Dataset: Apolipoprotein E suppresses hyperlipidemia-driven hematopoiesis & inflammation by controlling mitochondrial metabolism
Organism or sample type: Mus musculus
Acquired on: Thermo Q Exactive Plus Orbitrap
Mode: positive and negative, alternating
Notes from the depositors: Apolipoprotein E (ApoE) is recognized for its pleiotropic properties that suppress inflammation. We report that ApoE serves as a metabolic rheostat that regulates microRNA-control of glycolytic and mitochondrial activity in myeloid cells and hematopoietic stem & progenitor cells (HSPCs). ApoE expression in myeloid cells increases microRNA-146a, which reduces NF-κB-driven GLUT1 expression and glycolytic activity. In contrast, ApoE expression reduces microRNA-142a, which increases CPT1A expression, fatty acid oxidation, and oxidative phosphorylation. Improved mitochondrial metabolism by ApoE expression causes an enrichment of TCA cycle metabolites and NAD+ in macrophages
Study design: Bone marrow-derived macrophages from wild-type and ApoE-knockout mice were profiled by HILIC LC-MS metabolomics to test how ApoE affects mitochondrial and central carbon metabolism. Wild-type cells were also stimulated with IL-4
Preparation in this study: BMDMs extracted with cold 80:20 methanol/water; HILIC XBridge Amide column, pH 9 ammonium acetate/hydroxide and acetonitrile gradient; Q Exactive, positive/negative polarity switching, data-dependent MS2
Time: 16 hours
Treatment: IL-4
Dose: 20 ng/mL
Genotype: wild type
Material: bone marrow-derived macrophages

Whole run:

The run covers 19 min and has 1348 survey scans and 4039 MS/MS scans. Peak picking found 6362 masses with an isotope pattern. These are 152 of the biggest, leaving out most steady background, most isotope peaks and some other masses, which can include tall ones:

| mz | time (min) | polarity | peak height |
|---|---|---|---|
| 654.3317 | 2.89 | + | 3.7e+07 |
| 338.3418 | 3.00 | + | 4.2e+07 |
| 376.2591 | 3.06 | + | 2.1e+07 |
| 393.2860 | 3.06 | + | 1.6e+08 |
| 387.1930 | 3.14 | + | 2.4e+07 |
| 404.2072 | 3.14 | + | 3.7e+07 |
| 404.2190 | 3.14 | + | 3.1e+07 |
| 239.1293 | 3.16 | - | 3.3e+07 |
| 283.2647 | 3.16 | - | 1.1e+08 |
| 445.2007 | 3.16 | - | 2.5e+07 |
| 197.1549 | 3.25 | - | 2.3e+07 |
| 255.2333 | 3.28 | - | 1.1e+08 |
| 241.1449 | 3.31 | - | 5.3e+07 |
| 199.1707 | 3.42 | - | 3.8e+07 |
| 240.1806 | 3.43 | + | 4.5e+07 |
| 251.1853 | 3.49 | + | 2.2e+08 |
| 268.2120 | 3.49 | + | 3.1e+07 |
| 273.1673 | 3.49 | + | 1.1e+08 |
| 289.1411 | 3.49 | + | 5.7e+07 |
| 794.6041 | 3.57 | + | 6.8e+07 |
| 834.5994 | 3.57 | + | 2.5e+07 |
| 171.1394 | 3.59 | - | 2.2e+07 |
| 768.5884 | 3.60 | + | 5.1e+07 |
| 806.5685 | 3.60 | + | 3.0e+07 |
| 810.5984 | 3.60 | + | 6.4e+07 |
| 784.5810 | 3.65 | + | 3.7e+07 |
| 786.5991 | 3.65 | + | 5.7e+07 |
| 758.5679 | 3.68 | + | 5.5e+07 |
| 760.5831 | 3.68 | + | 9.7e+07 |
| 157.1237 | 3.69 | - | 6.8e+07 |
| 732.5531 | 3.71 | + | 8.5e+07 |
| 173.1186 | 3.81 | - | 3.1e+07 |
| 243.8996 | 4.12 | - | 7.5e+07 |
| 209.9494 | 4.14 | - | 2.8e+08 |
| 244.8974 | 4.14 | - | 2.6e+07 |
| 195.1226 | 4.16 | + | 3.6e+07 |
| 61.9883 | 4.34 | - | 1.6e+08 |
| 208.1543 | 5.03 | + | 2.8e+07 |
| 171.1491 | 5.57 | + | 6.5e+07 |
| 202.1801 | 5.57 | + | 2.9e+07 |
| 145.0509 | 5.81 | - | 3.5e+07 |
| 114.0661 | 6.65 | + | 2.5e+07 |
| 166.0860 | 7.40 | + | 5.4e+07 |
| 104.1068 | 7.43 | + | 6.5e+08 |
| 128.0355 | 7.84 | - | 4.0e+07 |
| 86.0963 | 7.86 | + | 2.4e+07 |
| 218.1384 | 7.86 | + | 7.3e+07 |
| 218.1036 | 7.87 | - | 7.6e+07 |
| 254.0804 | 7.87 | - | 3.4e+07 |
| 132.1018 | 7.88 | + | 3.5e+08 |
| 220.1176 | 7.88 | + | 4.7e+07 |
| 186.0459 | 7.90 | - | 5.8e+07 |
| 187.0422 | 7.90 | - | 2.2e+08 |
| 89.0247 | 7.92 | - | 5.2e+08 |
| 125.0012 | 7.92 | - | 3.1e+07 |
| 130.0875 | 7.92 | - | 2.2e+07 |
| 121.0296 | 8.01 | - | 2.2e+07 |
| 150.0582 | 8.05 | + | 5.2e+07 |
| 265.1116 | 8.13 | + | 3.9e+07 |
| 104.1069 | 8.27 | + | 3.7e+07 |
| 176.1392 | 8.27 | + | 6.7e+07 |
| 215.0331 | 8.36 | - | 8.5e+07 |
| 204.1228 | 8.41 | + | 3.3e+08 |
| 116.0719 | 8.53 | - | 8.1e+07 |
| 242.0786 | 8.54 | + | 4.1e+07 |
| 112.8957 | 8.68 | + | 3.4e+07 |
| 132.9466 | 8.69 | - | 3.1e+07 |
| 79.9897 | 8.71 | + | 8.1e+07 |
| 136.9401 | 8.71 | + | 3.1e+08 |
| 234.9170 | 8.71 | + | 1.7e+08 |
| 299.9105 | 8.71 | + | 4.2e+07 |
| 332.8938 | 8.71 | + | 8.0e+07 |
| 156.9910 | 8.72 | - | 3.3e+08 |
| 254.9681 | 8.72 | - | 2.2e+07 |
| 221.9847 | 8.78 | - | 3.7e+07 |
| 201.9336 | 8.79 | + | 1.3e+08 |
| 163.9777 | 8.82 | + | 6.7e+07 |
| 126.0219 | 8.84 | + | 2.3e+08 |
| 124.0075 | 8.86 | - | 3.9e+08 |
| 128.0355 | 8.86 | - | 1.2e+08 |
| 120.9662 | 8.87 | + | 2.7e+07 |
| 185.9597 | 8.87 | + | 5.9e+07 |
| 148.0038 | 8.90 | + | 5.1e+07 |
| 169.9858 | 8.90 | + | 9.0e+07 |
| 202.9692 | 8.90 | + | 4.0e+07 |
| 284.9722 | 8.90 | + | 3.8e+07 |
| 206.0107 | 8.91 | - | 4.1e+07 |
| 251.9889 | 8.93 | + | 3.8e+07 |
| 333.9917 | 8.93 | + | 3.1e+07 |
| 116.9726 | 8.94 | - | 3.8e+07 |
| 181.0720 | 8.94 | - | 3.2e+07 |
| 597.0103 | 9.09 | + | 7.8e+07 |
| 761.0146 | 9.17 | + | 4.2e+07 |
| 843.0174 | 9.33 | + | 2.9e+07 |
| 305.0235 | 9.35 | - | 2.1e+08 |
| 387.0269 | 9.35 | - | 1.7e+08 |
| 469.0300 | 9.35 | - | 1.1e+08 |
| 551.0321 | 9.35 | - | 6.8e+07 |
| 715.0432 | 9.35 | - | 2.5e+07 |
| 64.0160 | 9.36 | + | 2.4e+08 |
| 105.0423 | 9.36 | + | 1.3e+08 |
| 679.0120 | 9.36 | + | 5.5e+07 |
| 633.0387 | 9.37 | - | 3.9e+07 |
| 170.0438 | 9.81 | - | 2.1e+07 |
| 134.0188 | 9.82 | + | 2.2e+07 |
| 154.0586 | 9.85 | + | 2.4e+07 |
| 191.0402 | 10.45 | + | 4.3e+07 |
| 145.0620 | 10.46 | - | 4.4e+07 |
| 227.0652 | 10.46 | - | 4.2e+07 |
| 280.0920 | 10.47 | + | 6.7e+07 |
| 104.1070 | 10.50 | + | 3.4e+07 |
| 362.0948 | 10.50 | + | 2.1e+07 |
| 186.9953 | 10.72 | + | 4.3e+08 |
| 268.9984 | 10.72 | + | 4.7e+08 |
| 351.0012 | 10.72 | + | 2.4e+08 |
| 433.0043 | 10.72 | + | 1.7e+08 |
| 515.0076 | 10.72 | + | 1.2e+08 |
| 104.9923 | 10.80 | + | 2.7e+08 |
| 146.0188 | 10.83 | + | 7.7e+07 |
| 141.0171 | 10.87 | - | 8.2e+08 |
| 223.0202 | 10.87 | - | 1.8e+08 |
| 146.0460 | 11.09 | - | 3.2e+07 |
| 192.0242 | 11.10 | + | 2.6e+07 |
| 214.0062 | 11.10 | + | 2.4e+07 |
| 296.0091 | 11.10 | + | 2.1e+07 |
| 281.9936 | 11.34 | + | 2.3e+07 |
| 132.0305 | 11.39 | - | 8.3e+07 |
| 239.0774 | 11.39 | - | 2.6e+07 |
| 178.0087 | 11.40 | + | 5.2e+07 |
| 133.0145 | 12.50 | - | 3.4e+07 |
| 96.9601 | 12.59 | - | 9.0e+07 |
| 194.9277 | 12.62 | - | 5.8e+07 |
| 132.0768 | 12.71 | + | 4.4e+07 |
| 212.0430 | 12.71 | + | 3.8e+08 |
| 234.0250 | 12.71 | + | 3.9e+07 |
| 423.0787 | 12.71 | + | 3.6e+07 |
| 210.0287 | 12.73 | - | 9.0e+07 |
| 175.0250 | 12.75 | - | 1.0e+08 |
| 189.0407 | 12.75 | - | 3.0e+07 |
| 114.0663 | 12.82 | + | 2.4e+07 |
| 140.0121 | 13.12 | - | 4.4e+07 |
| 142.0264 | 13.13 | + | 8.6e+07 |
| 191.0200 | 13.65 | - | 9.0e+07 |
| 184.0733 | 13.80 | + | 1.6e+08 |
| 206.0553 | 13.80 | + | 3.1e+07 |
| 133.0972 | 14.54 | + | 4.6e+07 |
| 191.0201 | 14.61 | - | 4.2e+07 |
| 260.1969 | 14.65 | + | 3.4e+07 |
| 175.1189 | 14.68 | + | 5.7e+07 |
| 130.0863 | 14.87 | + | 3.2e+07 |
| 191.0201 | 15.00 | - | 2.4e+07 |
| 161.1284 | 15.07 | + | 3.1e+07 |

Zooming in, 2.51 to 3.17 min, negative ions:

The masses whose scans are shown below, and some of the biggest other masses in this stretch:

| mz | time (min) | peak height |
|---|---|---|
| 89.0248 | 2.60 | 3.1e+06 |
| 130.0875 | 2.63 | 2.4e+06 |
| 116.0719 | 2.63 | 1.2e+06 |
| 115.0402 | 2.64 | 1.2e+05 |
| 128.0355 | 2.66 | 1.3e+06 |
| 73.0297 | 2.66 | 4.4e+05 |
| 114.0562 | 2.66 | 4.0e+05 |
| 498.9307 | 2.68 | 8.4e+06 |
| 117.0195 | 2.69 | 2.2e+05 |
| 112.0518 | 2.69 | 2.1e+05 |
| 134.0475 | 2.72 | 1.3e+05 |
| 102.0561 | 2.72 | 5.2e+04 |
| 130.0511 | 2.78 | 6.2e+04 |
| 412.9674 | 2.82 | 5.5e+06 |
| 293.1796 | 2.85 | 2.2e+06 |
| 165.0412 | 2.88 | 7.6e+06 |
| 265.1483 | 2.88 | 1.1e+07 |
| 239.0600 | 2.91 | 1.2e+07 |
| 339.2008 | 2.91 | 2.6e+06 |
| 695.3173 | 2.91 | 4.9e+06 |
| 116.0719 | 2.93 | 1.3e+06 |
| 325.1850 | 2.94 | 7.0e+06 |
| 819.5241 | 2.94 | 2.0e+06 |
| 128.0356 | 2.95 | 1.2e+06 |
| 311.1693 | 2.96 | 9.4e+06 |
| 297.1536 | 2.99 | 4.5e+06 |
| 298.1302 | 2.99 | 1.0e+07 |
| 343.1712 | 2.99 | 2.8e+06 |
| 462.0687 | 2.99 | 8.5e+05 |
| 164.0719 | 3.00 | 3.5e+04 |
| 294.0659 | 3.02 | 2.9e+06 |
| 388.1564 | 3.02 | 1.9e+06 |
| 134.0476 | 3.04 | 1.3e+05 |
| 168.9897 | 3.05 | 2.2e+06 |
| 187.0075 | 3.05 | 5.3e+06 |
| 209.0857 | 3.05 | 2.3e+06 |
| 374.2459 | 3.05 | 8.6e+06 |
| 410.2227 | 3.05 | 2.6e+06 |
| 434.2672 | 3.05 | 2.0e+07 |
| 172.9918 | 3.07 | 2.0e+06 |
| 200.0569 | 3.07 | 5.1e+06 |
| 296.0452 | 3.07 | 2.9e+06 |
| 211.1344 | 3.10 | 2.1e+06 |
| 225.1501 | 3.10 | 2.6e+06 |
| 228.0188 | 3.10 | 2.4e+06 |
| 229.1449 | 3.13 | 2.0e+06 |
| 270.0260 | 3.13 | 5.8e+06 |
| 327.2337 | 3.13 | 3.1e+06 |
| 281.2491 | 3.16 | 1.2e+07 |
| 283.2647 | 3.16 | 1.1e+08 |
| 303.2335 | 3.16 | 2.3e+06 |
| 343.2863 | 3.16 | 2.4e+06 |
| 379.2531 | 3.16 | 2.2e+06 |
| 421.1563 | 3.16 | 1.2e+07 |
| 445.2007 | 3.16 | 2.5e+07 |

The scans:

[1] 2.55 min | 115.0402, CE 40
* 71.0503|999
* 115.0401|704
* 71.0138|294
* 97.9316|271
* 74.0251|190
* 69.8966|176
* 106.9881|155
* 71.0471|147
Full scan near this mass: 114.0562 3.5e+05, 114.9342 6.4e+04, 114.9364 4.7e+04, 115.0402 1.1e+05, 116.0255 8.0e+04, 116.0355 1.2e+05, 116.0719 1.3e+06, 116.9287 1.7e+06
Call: Tentative composition C5H7O3-. Confidence 0.89. The spectrum may be mixed.
Assigned peaks: m/z 115.0401 C5H7O3- precursor; m/z 71.0503 C4H7O-; m/z 71.0138 C3H3O2-

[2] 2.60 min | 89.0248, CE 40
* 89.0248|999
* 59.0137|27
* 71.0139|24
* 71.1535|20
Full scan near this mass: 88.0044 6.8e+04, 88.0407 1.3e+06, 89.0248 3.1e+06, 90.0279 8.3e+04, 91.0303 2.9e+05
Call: [M-H]- of C3H6O3; a weak lead is Glyceraldehyde, O=CC(O)CO or something close to it. Confidence 0.53.
Assigned peaks: m/z 89.0248 C3H5O3- precursor; m/z 71.0139 C3H3O2-; m/z 59.0137 C2H3O2-

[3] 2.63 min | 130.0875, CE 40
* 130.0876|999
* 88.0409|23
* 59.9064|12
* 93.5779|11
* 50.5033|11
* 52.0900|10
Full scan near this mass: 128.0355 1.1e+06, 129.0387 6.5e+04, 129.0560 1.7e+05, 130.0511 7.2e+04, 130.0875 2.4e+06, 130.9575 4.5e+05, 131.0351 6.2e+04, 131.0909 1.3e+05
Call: The ion is C6H12NO2-. A better scan would help confirm this.

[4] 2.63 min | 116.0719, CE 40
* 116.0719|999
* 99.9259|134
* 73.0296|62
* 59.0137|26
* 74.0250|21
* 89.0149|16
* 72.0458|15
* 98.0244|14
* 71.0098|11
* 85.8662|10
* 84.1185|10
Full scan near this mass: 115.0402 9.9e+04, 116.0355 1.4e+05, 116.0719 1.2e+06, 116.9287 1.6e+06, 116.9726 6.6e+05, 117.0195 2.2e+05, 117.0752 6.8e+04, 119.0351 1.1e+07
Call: The ion is C5H10NO2-.

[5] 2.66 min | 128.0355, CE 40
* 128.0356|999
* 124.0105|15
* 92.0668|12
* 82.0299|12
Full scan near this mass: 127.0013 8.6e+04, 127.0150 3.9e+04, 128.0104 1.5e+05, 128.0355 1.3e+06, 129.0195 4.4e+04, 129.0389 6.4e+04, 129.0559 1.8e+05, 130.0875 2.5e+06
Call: The ion is C5H6NO3-.

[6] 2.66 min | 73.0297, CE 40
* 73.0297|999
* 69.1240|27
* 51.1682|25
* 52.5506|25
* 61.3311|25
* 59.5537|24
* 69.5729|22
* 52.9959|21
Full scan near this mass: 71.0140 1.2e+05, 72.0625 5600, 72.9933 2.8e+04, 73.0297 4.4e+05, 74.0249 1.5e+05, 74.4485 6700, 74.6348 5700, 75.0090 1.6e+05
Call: The ion is C3H5O2-. May be an in-source fragment.

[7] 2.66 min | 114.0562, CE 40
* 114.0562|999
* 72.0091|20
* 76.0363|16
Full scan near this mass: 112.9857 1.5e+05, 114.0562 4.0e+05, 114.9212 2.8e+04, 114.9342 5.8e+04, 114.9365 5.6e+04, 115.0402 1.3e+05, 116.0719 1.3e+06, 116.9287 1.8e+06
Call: The ion is C5H8NO2-. A better scan would help confirm this. Confidence 0.92.
Assigned peaks: m/z 114.0562 C5H8NO2- precursor; m/z 72.0091 C2H2NO2-
Chance of each structure for C5H9NO2 [M-H]-: 0.11 2-methylprop-2-enylcarbamic acid, C=C(C)CNC(=O)O; 0.04 N-Allylglycine, C=CCNCC(=O)O; 0.03 5-(hydroxymethyl)pyrrolidin-2-one, O=C1CCC(CO)N1; 0.82 not listed

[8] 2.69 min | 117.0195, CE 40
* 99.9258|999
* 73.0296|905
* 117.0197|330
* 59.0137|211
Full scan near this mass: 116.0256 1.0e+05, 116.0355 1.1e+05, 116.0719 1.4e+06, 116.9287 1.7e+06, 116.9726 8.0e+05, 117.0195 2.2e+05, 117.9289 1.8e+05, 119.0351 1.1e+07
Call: The ion is C4H5O4-. Confidence 1.00. The spectrum may be mixed.
Assigned peaks: m/z 117.0197 C4H5O4- precursor; m/z 73.0296 C3H5O2-; m/z 59.0137 C2H3O2-

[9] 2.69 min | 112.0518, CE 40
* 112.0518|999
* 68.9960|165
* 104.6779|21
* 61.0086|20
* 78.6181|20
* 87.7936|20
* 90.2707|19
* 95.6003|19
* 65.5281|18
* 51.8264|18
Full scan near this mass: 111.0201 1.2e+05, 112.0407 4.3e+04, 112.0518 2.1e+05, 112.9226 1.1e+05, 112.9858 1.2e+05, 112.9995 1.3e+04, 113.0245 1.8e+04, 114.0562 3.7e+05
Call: Tentative composition C4H6N3O-. A better scan would help confirm this.

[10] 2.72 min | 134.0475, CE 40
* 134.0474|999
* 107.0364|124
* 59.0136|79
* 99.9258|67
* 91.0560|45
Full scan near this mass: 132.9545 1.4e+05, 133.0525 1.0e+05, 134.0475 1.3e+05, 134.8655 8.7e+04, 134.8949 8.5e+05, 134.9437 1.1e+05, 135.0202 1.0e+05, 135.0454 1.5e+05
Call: The ion is C5H4N5-.

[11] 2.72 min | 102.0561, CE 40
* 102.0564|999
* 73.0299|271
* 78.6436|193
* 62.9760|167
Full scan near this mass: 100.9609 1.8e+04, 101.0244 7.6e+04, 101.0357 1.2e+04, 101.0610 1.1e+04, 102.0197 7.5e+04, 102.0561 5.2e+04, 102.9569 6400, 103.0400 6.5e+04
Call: The ion is C4H8NO2-. A better scan would help confirm this. The spectrum may be mixed.

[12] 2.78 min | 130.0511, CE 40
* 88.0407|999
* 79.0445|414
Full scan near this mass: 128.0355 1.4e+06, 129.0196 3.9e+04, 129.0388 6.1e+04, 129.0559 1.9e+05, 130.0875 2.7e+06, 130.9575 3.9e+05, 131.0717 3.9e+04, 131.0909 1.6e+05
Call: The ion is C5H8NO3-. A better scan would help confirm this. Confidence 0.98. The spectrum may be mixed.
Assigned peaks: m/z 88.0407 C3H6NO2-

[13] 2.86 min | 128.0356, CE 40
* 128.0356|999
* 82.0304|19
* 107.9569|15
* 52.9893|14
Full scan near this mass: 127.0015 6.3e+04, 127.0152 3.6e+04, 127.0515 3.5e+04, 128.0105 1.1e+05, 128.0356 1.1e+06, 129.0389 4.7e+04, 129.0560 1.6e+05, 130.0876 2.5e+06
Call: The ion is C5H6NO3-.

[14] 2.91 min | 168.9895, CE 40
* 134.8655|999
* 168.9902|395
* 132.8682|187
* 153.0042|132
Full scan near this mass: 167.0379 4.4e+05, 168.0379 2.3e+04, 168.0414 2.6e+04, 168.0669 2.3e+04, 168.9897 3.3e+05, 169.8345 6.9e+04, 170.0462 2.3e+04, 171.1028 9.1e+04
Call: Likely inorganic or metal-containing ion. A better scan would help confirm this. Confidence 0.78.

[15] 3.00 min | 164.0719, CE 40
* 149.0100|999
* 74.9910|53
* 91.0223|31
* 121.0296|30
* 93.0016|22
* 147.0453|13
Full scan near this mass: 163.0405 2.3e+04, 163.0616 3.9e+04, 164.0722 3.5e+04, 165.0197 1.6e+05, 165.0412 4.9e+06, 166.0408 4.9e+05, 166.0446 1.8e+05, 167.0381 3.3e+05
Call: The ion is C9H10NO2-. Some main peaks are unassigned, so the spectrum may be mixed.

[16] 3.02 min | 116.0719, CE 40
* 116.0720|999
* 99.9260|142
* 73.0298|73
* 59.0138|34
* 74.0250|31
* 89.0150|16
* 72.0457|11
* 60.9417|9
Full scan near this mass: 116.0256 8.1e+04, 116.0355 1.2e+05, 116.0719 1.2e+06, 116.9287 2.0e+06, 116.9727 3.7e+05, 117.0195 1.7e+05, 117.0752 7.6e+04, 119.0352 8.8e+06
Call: The ion is C5H10NO2-.

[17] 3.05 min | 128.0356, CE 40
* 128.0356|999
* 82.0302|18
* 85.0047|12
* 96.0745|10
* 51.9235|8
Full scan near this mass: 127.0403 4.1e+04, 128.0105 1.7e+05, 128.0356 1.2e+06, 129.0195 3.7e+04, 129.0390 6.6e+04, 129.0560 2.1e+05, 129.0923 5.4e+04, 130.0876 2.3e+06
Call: The ion is C5H6NO3-.

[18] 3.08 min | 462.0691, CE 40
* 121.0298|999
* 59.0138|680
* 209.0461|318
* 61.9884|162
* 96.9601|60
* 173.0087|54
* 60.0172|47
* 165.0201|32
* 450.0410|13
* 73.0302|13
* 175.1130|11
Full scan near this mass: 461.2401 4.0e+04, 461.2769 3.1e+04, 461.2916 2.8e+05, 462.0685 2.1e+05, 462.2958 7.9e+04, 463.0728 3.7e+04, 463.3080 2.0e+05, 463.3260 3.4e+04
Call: Candidate ion formulas, none certain: C21H20NO7S2- 0.67. Assuming C21H20NO7S2-: fragments: 173.0087 C6H5O6-, 121.0298 C7H5O2-, 96.9601 HO4S-, 59.0138 C2H3O2-. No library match.

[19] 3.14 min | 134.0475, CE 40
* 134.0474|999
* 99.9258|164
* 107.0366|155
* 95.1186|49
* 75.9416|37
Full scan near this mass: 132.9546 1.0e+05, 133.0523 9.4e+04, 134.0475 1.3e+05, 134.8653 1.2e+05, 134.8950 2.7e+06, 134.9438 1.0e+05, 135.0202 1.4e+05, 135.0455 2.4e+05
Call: The ion is C5H4N5-.

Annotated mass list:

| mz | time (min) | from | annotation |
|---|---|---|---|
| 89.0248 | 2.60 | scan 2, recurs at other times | tentatively Glyceraldehyde or an isomer, C3H6O3 [M-H]- (perhaps background, or a peak's tail) |
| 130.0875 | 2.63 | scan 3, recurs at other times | probably C6H12NO2- (perhaps background, or a peak's tail) |
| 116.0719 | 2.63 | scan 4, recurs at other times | probably C5H10NO2- (perhaps background, or a peak's tail) |
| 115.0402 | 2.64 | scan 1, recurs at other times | tentatively C5H7O3- (the spectrum may be mixed) (perhaps background, or a peak's tail) |
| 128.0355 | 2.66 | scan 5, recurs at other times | probably C5H6NO3- (perhaps background, or a peak's tail) |
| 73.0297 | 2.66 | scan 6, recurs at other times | probably C3H5O2- (perhaps background, or a peak's tail) |
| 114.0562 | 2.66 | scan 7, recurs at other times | probably C5H8NO2- (perhaps background, or a peak's tail) |
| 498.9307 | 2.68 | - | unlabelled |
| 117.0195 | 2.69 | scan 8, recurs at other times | C4H5O4- (the spectrum may be mixed) (perhaps background, or a peak's tail) |
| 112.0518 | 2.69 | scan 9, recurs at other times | tentatively C4H6N3O- (perhaps background, or a peak's tail) |
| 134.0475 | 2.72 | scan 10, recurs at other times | probably C5H4N5- (perhaps background, or a peak's tail) |
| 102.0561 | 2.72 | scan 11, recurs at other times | probably C4H8NO2- (the spectrum may be mixed) (perhaps background, or a peak's tail) |
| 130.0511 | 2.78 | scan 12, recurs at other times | probably C5H8NO3- (the spectrum may be mixed) (perhaps background, or a peak's tail) |
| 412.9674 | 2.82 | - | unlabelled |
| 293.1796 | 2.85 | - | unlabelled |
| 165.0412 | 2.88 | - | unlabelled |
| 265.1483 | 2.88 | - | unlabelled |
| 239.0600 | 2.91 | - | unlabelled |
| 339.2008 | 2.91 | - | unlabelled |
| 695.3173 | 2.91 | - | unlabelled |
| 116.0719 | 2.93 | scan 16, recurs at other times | probably C5H10NO2- (perhaps background, or a peak's tail) |
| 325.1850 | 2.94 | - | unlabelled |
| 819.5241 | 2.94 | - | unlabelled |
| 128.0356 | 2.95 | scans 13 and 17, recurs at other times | probably C5H6NO3- (perhaps background, or a peak's tail) |
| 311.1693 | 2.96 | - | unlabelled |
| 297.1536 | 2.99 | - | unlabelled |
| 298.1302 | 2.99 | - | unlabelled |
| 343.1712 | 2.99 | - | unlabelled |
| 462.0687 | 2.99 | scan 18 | unlabelled |
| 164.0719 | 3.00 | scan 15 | probably C9H10NO2- (the spectrum may be mixed) |
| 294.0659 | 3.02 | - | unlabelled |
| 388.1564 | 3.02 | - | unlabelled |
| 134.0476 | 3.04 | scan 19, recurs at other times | probably C5H4N5- (perhaps background, or a peak's tail) |
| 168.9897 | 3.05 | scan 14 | probably an inorganic or metal-containing ion |
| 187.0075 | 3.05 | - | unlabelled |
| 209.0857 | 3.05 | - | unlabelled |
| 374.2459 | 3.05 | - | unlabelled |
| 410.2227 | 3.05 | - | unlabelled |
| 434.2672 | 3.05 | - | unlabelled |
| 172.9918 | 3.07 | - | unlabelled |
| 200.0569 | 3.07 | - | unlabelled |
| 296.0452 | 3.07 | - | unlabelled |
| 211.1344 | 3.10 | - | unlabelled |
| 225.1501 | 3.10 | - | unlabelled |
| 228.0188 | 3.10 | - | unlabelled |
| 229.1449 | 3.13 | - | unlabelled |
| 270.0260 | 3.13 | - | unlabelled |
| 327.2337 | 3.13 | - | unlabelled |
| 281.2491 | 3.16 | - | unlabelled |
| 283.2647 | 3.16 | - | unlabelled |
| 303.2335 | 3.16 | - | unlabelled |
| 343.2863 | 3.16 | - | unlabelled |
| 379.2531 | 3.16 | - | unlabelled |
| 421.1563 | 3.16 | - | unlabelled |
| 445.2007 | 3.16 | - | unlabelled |